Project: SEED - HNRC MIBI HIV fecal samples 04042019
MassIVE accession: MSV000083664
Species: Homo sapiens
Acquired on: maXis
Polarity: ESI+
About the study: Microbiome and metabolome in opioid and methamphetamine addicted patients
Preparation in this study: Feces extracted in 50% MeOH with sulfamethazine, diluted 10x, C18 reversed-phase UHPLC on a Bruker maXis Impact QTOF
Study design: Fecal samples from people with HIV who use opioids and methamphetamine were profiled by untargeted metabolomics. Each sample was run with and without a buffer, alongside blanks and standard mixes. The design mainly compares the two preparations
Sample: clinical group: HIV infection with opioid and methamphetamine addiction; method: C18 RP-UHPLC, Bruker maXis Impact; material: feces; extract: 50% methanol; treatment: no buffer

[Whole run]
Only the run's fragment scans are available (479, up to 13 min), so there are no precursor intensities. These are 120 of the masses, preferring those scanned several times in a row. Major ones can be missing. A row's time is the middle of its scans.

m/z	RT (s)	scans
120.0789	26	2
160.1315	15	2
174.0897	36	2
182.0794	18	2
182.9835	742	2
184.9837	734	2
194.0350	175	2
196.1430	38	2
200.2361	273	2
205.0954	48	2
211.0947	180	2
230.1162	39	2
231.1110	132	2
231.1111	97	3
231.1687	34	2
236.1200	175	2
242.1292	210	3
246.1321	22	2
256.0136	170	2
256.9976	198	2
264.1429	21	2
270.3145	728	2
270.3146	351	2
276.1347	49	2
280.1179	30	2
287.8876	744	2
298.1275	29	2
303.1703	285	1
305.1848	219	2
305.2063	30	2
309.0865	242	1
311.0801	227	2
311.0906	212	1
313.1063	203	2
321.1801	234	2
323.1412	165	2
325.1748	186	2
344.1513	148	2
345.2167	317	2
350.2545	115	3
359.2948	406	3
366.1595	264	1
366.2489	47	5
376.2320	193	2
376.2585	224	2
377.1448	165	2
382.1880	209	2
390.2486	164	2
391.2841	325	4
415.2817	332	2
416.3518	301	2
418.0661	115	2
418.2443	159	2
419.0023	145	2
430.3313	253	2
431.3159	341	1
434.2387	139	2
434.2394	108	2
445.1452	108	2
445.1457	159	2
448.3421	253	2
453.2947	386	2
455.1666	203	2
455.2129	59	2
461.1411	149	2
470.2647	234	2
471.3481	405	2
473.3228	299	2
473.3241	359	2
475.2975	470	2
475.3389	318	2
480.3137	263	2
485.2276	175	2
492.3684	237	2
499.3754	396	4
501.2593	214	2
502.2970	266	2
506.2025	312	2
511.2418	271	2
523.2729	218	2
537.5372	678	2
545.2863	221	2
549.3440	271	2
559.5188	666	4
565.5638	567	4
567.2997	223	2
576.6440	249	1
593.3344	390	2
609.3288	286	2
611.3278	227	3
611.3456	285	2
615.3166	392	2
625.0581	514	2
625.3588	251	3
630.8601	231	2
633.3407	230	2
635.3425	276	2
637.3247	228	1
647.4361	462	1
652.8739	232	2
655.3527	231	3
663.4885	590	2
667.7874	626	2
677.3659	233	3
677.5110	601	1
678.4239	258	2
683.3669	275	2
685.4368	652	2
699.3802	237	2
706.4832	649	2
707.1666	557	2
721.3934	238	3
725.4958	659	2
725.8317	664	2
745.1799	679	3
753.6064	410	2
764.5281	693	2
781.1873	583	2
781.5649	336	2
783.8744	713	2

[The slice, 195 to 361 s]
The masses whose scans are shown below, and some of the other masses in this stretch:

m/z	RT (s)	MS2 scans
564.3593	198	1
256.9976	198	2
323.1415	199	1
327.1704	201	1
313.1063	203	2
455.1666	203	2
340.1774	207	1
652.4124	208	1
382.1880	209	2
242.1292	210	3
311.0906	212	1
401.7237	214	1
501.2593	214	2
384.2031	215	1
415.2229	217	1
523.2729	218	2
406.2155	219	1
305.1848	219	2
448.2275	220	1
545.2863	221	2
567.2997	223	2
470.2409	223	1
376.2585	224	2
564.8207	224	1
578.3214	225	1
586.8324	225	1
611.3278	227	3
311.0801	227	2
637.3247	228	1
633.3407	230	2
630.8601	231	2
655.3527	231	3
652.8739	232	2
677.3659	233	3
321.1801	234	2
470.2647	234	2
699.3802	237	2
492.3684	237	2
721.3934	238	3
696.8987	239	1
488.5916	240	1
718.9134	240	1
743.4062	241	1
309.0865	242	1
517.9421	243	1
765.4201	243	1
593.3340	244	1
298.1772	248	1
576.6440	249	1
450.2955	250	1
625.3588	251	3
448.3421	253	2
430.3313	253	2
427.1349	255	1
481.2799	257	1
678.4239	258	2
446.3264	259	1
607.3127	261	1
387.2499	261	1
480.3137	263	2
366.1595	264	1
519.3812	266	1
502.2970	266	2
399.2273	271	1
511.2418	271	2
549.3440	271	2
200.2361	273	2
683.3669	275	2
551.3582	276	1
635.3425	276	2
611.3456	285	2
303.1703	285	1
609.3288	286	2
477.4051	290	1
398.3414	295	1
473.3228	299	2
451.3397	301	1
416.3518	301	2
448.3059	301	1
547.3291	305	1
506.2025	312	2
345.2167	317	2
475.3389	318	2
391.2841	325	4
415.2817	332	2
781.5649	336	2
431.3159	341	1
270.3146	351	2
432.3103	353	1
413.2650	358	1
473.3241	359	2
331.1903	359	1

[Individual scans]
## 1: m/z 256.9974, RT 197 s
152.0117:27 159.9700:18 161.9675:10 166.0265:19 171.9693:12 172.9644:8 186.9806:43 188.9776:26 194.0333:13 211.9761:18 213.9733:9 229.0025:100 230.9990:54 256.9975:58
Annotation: C9H7Cl2N4O+; most likely C9H6Cl2N4O as [M+H]+. No structure assigned.
Chance of each structure for C9H6Cl2N4O [M+H]+: 48% 3-amino-6-(2,3-dichlorophenyl)-4H-1,2,4-triazin-5-one, Nc1nnc(-c2cccc(Cl)c2Cl)c(=O)[nH]1; 52% something else
Peak assignments: 152.0117: C7H5ClN2+•; 159.9700: C6H4Cl2N+ loss of C3H3N3O; 166.0265: C8H7ClN2+•; 171.9693: C7H4Cl2N+ loss of C2H3N3O; 172.9644: C6H3Cl2N2+ loss of C3H4N2O; 186.9806: C7H5Cl2N2+ loss of C2H2N2O; 194.0333: C8H7ClN4+•; 211.9761: C8H4Cl2N3+ loss of CH3NO; 229.0025: C8H7Cl2N4+ loss of CO; 256.9975: C9H7Cl2N4O+ precursor

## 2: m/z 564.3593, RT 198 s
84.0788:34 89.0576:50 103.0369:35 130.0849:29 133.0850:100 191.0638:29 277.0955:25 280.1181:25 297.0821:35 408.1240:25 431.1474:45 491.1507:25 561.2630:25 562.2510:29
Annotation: Ion formula probably C24H54NO13+.

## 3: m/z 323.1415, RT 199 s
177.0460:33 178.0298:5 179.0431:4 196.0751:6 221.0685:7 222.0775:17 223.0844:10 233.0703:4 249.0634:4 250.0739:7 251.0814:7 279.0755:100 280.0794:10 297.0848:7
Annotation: C16H23N2O3S+; most likely C16H22N2O3S as [M+H]+. No structure assigned. This scan alone may not settle the call.
Peak assignments: 177.0460: C9H9N2S+; 178.0298: C9H8NOS+; 196.0751: C13H10NO+; 223.0844: C14H11N2O+; 233.0703: C12H13N2OS+ loss of C4H10O2; 251.0814: C12H15N2O2S+ loss of C4H8O; 279.0755: C13H15N2O3S+ loss of C3H8

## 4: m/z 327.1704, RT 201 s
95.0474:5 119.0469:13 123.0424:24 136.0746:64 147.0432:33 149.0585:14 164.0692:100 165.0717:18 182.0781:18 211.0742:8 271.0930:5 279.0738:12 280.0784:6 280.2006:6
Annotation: C19H23N2O3+; most likely C19H22N2O3 as [M+H]+. No structure assigned. This scan alone may not settle the call.
Chance of each structure for C19H22N2O3 [M+H]+: 10% COC(=O)C(Cc1ccccc1)NC(=O)C(N)Cc1ccccc1; 90% something else
Peak assignments: 95.0474: C6H7O+; 119.0469: C8H7O+; 123.0424: C7H7O2+; 136.0746: C8H10NO+; 147.0432: C9H7O2+; 149.0585: C9H9O2+; 164.0692: C9H10NO2+; 182.0781: C9H12NO3+; 211.0742: C14H11O2+

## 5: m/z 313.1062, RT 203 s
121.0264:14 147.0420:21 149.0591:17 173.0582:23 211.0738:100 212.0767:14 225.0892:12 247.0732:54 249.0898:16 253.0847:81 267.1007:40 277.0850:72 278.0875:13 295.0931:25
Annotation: The ion is C18H17O5+.
Peak assignments: 121.0264: C7H5O2+; 147.0420: C9H7O2+; 149.0591: C9H9O2+; 173.0582: C11H9O2+; 211.0738: C14H11O2+; 225.0892: C15H13O2+ loss of C3H4O3; 247.0732: C17H11O2+; 249.0898: C17H13O2+ loss of CH2O2 + H2O; 253.0847: C16H13O3+ loss of C2H4O2; 267.1007: C17H15O3+ loss of CH2O2; 277.0850: C18H13O3+ loss of 2 H2O; 295.0931: C18H15O4+ loss of H2O

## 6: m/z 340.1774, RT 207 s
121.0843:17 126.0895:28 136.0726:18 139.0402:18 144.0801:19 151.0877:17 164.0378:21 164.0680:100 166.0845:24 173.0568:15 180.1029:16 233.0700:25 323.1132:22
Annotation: Ion formula probably C14H30NO6S+. This scan alone may not settle the call.
Peak assignments: 121.0843: C5H13O3+; 126.0895: C7H12NO+; 144.0801: C10H10N+; 164.0680: C9H10NO2+; 166.0845: C9H12NO2+; 173.0568: C11H9O2+; 180.1029: C7H18NO2S+

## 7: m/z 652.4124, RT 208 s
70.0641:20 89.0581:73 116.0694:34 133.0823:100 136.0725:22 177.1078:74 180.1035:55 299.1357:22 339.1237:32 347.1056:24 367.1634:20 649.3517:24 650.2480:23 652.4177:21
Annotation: The ion is C28H62NO15+. This scan alone may not settle the call.

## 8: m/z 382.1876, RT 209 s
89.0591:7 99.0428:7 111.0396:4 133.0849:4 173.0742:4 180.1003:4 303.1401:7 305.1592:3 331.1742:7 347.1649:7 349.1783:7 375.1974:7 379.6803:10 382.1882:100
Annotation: Fragments with one fitting formula: 89.0591 C4H9O2+. Formula: undetermined. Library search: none.

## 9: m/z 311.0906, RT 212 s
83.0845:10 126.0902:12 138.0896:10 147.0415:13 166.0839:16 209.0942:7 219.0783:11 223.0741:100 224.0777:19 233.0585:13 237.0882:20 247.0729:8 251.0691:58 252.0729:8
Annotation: The ion is C18H15O5+.
Peak assignments: 147.0415: C9H7O2+; 209.0942: C15H13O+; 219.0783: C16H11O+ loss of C2H4O4; 223.0741: C15H11O2+ loss of C3H4O3; 233.0585: C16H9O2+ loss of C2H6O3; 237.0882: C16H13O2+ loss of C2H2O3; 247.0729: C17H11O2+ loss of CH2O2 + H2O; 251.0691: C16H11O3+ loss of C2H4O2

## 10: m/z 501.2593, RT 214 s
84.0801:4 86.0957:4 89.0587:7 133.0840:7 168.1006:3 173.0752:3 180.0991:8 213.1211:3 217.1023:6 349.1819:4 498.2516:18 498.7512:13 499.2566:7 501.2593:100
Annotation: Fragments with one fitting formula: 89.0587 C4H9O2+, 86.0957 C5H12N+, 84.0801 C5H10N+. Formula: undetermined. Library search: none.

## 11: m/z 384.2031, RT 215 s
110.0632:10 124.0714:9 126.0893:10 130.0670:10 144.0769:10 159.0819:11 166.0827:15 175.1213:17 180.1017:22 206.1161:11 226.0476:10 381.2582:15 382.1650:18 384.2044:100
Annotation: Ion formula probably C23H27N3NaO+. This scan alone may not settle the call.

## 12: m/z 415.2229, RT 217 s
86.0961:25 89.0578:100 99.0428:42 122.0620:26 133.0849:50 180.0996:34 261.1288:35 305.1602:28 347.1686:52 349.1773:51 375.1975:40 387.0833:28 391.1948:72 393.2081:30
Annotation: C23H31N2O5+; most likely C23H30N2O5 as [M+H]+. No structure assigned. Class: Phenols. This scan alone may not settle the call.
Chance of each structure for C23H30N2O5 [M+H]+: 18% COc1cc(CCC(=O)NCCCCNC(=O)CCc2ccc(O)cc2)ccc1O (in silico); 82% something else
Peak assignments: 86.0961: C5H12N+; 99.0428: C5H7O2+; 180.0996: C10H14NO2+; 305.1602: C20H21N2O+; 347.1686: C19H25NO5+•

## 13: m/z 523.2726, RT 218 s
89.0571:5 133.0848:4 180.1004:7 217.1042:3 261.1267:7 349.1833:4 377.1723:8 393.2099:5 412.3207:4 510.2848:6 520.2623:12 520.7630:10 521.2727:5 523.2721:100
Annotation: Formula: undetermined. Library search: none.

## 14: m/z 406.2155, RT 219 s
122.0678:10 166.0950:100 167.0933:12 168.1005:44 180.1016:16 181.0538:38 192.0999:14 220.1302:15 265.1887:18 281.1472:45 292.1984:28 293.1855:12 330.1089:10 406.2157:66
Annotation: Formula: undetermined. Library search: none.

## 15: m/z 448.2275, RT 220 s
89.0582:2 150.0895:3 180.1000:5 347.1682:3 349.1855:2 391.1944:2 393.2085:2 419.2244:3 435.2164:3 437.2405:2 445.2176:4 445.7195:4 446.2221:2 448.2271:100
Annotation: Fragments with one fitting formula: 89.0582 C4H9O2+. Formula: undetermined. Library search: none.

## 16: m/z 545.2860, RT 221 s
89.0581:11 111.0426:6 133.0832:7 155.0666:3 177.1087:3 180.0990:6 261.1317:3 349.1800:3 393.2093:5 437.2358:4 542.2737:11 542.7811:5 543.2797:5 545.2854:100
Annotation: Fragments with one fitting formula: 89.0581 C4H9O2+. Formula: undetermined. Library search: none.

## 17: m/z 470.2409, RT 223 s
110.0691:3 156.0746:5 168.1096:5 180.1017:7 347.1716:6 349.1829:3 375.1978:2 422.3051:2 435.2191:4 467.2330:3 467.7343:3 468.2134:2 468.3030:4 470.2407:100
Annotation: Formula: undetermined. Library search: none.

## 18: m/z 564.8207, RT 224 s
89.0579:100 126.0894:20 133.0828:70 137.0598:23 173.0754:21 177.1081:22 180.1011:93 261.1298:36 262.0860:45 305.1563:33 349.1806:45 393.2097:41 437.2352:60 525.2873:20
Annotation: Fragments with one fitting formula: 89.0579 C4H9O2+. Formula: undetermined. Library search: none.

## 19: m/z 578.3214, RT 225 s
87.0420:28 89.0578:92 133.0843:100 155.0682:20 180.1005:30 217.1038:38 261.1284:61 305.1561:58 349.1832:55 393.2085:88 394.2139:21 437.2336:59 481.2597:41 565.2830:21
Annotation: Fragments with one fitting formula: 89.0578 C4H9O2+, 87.0420 C4H7O2+. Formula: undetermined. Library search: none.

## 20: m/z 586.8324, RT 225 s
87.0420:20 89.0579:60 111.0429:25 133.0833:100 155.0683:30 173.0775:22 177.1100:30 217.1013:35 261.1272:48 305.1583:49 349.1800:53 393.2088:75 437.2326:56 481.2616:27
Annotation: Fragments with one fitting formula: 89.0579 C4H9O2+, 87.0420 C4H7O2+. Formula: undetermined. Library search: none.

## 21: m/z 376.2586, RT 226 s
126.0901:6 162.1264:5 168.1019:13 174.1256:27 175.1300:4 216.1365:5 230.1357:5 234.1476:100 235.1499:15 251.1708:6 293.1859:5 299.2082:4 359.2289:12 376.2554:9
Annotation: C21H34N3O3+; most likely C21H33N3O3 as [M+H]+. No structure assigned.
Peak assignments: 126.0901: C7H12NO+; 162.1264: C11H16N+; 174.1256: C12H16N+; 216.1365: C14H18NO+; 234.1476: C14H20NO2+; 359.2289: C21H31N2O3+ loss of NH3; 376.2554: C21H34N3O3+ precursor

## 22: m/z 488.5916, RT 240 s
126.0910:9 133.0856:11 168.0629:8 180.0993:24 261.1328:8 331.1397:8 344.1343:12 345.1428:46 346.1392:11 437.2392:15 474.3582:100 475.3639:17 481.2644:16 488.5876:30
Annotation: Fragments with one fitting formula: 126.0910 C7H12NO+. Formula: undetermined. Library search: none.

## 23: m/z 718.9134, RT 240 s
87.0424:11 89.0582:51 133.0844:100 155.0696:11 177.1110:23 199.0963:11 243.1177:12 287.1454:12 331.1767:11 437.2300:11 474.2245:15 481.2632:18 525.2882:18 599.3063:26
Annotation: Fragments with one fitting formula: 89.0582 C4H9O2+, 87.0424 C4H7O2+. Formula: undetermined. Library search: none.

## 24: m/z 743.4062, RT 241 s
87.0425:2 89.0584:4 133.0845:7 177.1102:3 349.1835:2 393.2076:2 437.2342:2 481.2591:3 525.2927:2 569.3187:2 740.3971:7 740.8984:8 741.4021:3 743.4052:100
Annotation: Fragments with one fitting formula: 89.0584 C4H9O2+, 87.0425 C4H7O2+. Formula: undetermined. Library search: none.

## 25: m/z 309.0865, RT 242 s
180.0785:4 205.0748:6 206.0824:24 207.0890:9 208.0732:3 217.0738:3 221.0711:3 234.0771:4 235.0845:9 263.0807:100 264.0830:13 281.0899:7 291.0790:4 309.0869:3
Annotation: [M+H]+ of C17H12N2O4, probably Flazin, O=C(O)c1cc2c([nH]c3ccccc32)c(-c2ccc(CO)o2)n1. Class: Harmala alkaloids.
Chance of each structure for C17H12N2O4 [M+H]+: 81% Flazin, O=C(O)c1cc2c([nH]c3ccccc32)c(-c2ccc(CO)o2)n1; 19% something else
Peak assignments: 180.0785: C13H10N+; 205.0748: C14H9N2+; 206.0824: C14H10N2+•; 207.0890: C14H11N2+; 235.0845: C15H11N2O+ loss of C2H2O3; 263.0807: C16H11N2O2+ loss of CH2O2; 281.0899: C16H13N2O3+ loss of CO; 309.0869: C17H13N2O4+ precursor

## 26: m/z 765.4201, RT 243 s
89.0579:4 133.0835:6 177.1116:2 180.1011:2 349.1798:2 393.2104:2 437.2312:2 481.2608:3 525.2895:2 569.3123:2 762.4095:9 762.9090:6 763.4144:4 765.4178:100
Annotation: Fragments with one fitting formula: 89.0579 C4H9O2+. Formula: undetermined. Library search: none.

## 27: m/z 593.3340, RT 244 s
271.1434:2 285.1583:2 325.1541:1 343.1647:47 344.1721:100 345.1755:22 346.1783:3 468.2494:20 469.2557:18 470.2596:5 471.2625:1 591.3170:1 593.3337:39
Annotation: C33H45N4O6+; most likely C33H44N4O6 as [M+H]+. No structure assigned.
Chance of each structure for C33H44N4O6 [M+H]+: 16% CCC1=C(C)C(Cc2[nH]c(C=C3N=C(CC4NC(=O)C(C)C4CC)C(C)=C3CCC(=O)O)c(CCC(=O)O)c2C)NC1=O (in silico); 84% something else
Peak assignments: 344.1721: C22H22N3O+; 468.2494: C31H34NO3+; 469.2557: C28H37O6+; 593.3337: C33H45N4O6+ precursor

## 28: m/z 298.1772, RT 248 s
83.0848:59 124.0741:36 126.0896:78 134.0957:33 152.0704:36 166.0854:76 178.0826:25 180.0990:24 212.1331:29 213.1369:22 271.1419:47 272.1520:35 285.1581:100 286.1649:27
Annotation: Fragments with one fitting formula: 152.0704 C8H10NO2+, 134.0957 C9H12N+, 83.0848 C6H11+. Formula: undetermined. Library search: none.

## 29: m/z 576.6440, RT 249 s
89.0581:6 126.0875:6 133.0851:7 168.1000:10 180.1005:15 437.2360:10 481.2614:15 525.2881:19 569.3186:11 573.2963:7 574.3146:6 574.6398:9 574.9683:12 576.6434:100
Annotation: Ion formula probably C40H82N+.

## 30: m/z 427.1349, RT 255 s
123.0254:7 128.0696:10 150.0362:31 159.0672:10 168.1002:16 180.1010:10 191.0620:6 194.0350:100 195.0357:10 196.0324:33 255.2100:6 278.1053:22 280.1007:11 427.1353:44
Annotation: Ion formula probably C22H24ClN4OS+.
Chance of each structure for C22H23ClN4OS [M+H]+: 19% CSc1ccccc1C(=N)N1C=CN(CCc2cc3c(cc2Cl)NC(=O)C3)CC1 (in silico); 81% something else
Peak assignments: 123.0254: C7H7S+; 150.0362: C8H8NS+; 168.1002: C7H12N4O+•; 191.0620: C10H11N2S+; 196.0324: C13H8S+•; 427.1353: C22H24ClN4OS+ precursor

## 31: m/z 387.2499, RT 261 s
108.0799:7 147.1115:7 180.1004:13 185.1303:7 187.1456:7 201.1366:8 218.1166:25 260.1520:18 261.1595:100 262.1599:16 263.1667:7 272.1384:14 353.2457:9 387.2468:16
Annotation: Ion formula probably C24H35O4+. May be an in-source fragment. Some main peaks are unassigned, so the spectrum may be mixed.

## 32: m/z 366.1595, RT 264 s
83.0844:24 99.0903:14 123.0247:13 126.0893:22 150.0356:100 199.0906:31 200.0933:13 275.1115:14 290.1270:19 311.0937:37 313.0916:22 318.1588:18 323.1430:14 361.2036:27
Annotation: Fragments with one fitting formula: 99.0903 C5H11N2+, 83.0844 C6H11+. Formula: undetermined. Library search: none.

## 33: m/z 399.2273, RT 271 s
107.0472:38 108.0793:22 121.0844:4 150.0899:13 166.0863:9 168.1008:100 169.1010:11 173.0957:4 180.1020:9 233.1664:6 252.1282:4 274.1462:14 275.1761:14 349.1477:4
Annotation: C23H31N2O4+; most likely C23H30N2O4 as [M+H]+. No structure assigned.
Peak assignments: 107.0472: C7H7O+; 108.0793: C7H10N+; 121.0844: C5H13O3+; 150.0899: C9H12NO+; 168.1008: C9H14NO2+; 173.0957: C12H13O+; 275.1761: C21H23+

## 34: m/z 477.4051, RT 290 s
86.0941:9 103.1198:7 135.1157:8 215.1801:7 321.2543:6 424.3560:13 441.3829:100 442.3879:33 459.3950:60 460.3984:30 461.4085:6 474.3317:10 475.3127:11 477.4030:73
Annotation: C29H53N2O3+; most likely C29H52N2O3 as [M+H]+. No structure assigned.
Chance of each structure for C29H52N2O3 [M+H]+: 11% CC(CCC(=O)NCCCCCN)C1CCC2C3CCC4CC(O)CCC4(C)C3CC(O)C12C (in silico); 89% something else
Peak assignments: 135.1157: C10H15+; 424.3560: C29H46NO+ loss of 2 H2O + NH3; 441.3829: C29H49N2O+ loss of 2 H2O; 477.4030: C29H53N2O3+ precursor

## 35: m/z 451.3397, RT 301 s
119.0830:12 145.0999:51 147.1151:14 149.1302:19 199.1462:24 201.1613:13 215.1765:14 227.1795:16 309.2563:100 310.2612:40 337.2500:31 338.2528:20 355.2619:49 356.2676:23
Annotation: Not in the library, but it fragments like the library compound (CC(CCC(=O)OCCCO)C1CCC2C3CCC4CC(O)CCC4(C)C3CC(=O)C12C) offset by +2.0157 = +H2. Ion C27H47O5+, neutral C27H46O5. The scaffold is a hypothesis.
Peak assignments: 145.0999: C11H13+; 147.1151: C11H15+; 149.1302: C11H17+; 199.1462: C15H19+; 201.1613: C15H21+; 215.1765: C16H23+

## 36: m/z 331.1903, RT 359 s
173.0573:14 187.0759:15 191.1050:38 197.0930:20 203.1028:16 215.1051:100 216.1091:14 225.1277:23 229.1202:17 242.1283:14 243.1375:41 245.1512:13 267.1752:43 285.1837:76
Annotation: Tentatively Carnosol, CC(C)c1cc2c(c(O)c1O)C13CCCC(C)(C)C1CC2OC3=O (C20H26O4, [M+H]+).
Chance of each structure for C20H26O4 [M+H]+: 63% Carnosol, CC(C)c1cc2c(c(O)c1O)C13CCCC(C)(C)C1CC2OC3=O; 5% CC(C)c1cc2c(c(O)c1O)C1C3CCC(C)(C)C1CC2OC3=O; 4% CC(C)c1cc(O)c2c(c1O)C1CC3C(C)(C)CCCC23C(=O)O1; 3% CC(C)C1=CC(=O)C2=C(CCC3C(C)(C)CCCC23C(=O)O)C1=O; 25% something else
Peak assignments: 173.0573: C11H9O2+; 191.1050: C12H15O2+; 197.0930: C14H13O+; 215.1051: C14H15O2+; 229.1202: C15H17O2+; 242.1283: C16H18O2+•; 243.1375: C16H19O2+ loss of C4H8O2; 245.1512: C16H21O2+ loss of C4H6O2; 285.1837: C19H25O2+ loss of CH2O2

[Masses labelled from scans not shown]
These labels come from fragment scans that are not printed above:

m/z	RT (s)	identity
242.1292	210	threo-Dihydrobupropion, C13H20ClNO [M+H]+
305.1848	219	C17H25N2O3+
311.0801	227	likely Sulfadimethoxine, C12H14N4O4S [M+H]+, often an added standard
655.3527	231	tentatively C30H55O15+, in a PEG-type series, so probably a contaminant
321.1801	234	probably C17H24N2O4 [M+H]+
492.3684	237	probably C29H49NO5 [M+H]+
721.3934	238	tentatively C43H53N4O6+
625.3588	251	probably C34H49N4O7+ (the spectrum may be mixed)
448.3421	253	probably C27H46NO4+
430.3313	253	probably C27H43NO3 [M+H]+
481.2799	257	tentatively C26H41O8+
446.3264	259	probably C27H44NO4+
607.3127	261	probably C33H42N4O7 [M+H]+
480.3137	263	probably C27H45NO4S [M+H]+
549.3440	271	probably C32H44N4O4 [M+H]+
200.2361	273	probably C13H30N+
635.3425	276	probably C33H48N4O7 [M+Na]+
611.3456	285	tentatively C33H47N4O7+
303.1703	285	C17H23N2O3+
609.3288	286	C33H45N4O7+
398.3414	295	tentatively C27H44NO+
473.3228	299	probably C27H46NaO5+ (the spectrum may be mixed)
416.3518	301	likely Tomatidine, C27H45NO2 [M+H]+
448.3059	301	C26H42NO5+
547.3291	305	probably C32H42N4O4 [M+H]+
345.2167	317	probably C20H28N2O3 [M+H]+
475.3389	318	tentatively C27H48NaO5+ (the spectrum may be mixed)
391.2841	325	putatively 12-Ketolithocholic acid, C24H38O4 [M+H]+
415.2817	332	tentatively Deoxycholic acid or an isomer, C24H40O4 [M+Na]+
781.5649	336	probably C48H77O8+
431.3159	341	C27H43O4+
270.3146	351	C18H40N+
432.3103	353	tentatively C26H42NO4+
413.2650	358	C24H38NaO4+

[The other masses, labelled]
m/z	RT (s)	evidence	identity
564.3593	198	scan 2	tentatively C24H54NO13+
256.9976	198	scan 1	probably C9H6Cl2N4O [M+H]+
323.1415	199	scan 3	probably C16H22N2O3S [M+H]+
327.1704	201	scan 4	probably C19H22N2O3 [M+H]+
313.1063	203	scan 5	C18H17O5+
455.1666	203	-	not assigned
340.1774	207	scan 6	tentatively C14H30NO6S+
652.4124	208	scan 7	probably C28H62NO15+
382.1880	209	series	probably an ethoxylated polymer, one of a series 44.026 Da apart in neutral mass
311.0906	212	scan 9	C18H15O5+
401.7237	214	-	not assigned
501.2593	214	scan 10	not assigned
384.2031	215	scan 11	tentatively C23H27N3NaO+
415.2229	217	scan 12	probably C23H30N2O5 [M+H]+
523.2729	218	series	probably an ethoxylated polymer, one of a series 44.026 Da apart in neutral mass
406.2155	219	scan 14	not assigned
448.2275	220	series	probably an ethoxylated polymer, one of a series 44.026 Da apart in neutral mass
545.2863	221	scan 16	not assigned
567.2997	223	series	probably an ethoxylated polymer, one of a series 44.026 Da apart in neutral mass
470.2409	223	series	probably an ethoxylated polymer, one of a series 44.026 Da apart in neutral mass
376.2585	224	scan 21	probably C21H33N3O3 [M+H]+
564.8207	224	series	probably an ethoxylated polymer, one of a series 44.026 Da apart in neutral mass
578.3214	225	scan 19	not assigned
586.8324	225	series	probably an ethoxylated polymer, one of a series 44.026 Da apart in neutral mass
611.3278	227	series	probably an ethoxylated polymer, one of a series 44.026 Da apart in neutral mass
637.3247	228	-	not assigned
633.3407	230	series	probably an ethoxylated polymer, one of a series 44.026 Da apart in neutral mass
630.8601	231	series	probably an ethoxylated polymer, one of a series 44.026 Da apart in neutral mass
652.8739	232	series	probably an ethoxylated polymer, one of a series 44.026 Da apart in neutral mass
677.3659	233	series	probably an ethoxylated polymer, one of a series 44.026 Da apart in neutral mass
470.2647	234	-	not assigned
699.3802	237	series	probably an ethoxylated polymer, one of a series 44.026 Da apart in neutral mass
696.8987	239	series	probably an ethoxylated polymer, one of a series 44.026 Da apart in neutral mass
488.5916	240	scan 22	not assigned
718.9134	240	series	probably an ethoxylated polymer, one of a series 44.026 Da apart in neutral mass
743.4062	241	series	probably an ethoxylated polymer, one of a series 44.026 Da apart in neutral mass
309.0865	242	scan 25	likely Flazin, C17H12N2O4 [M+H]+
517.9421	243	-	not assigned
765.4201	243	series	probably an ethoxylated polymer, one of a series 44.026 Da apart in neutral mass
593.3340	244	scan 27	probably C33H44N4O6 [M+H]+
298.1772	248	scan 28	not assigned
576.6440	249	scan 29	tentatively C40H82N+
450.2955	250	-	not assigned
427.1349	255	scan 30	tentatively C22H24ClN4OS+
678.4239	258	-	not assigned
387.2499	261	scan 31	tentatively C24H35O4+ (the spectrum may be mixed)
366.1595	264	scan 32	not assigned
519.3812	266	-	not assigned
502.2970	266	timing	probably [M+Na]+ of the molecule that gives 480.3137 (C27H45NO4S)
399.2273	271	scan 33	probably C23H30N2O4 [M+H]+
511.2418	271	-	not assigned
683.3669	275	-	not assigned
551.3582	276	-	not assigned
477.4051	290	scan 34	probably C29H52N2O3 [M+H]+
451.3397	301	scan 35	C27H47O5+
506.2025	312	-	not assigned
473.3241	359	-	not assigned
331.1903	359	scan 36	tentatively Carnosol, C20H26O4 [M+H]+

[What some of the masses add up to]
- At 263 s, 2 masses probably come from one molecule, C27H45NO4S: 480.3137 [M+H]+ and 502.2970 [M+Na]+.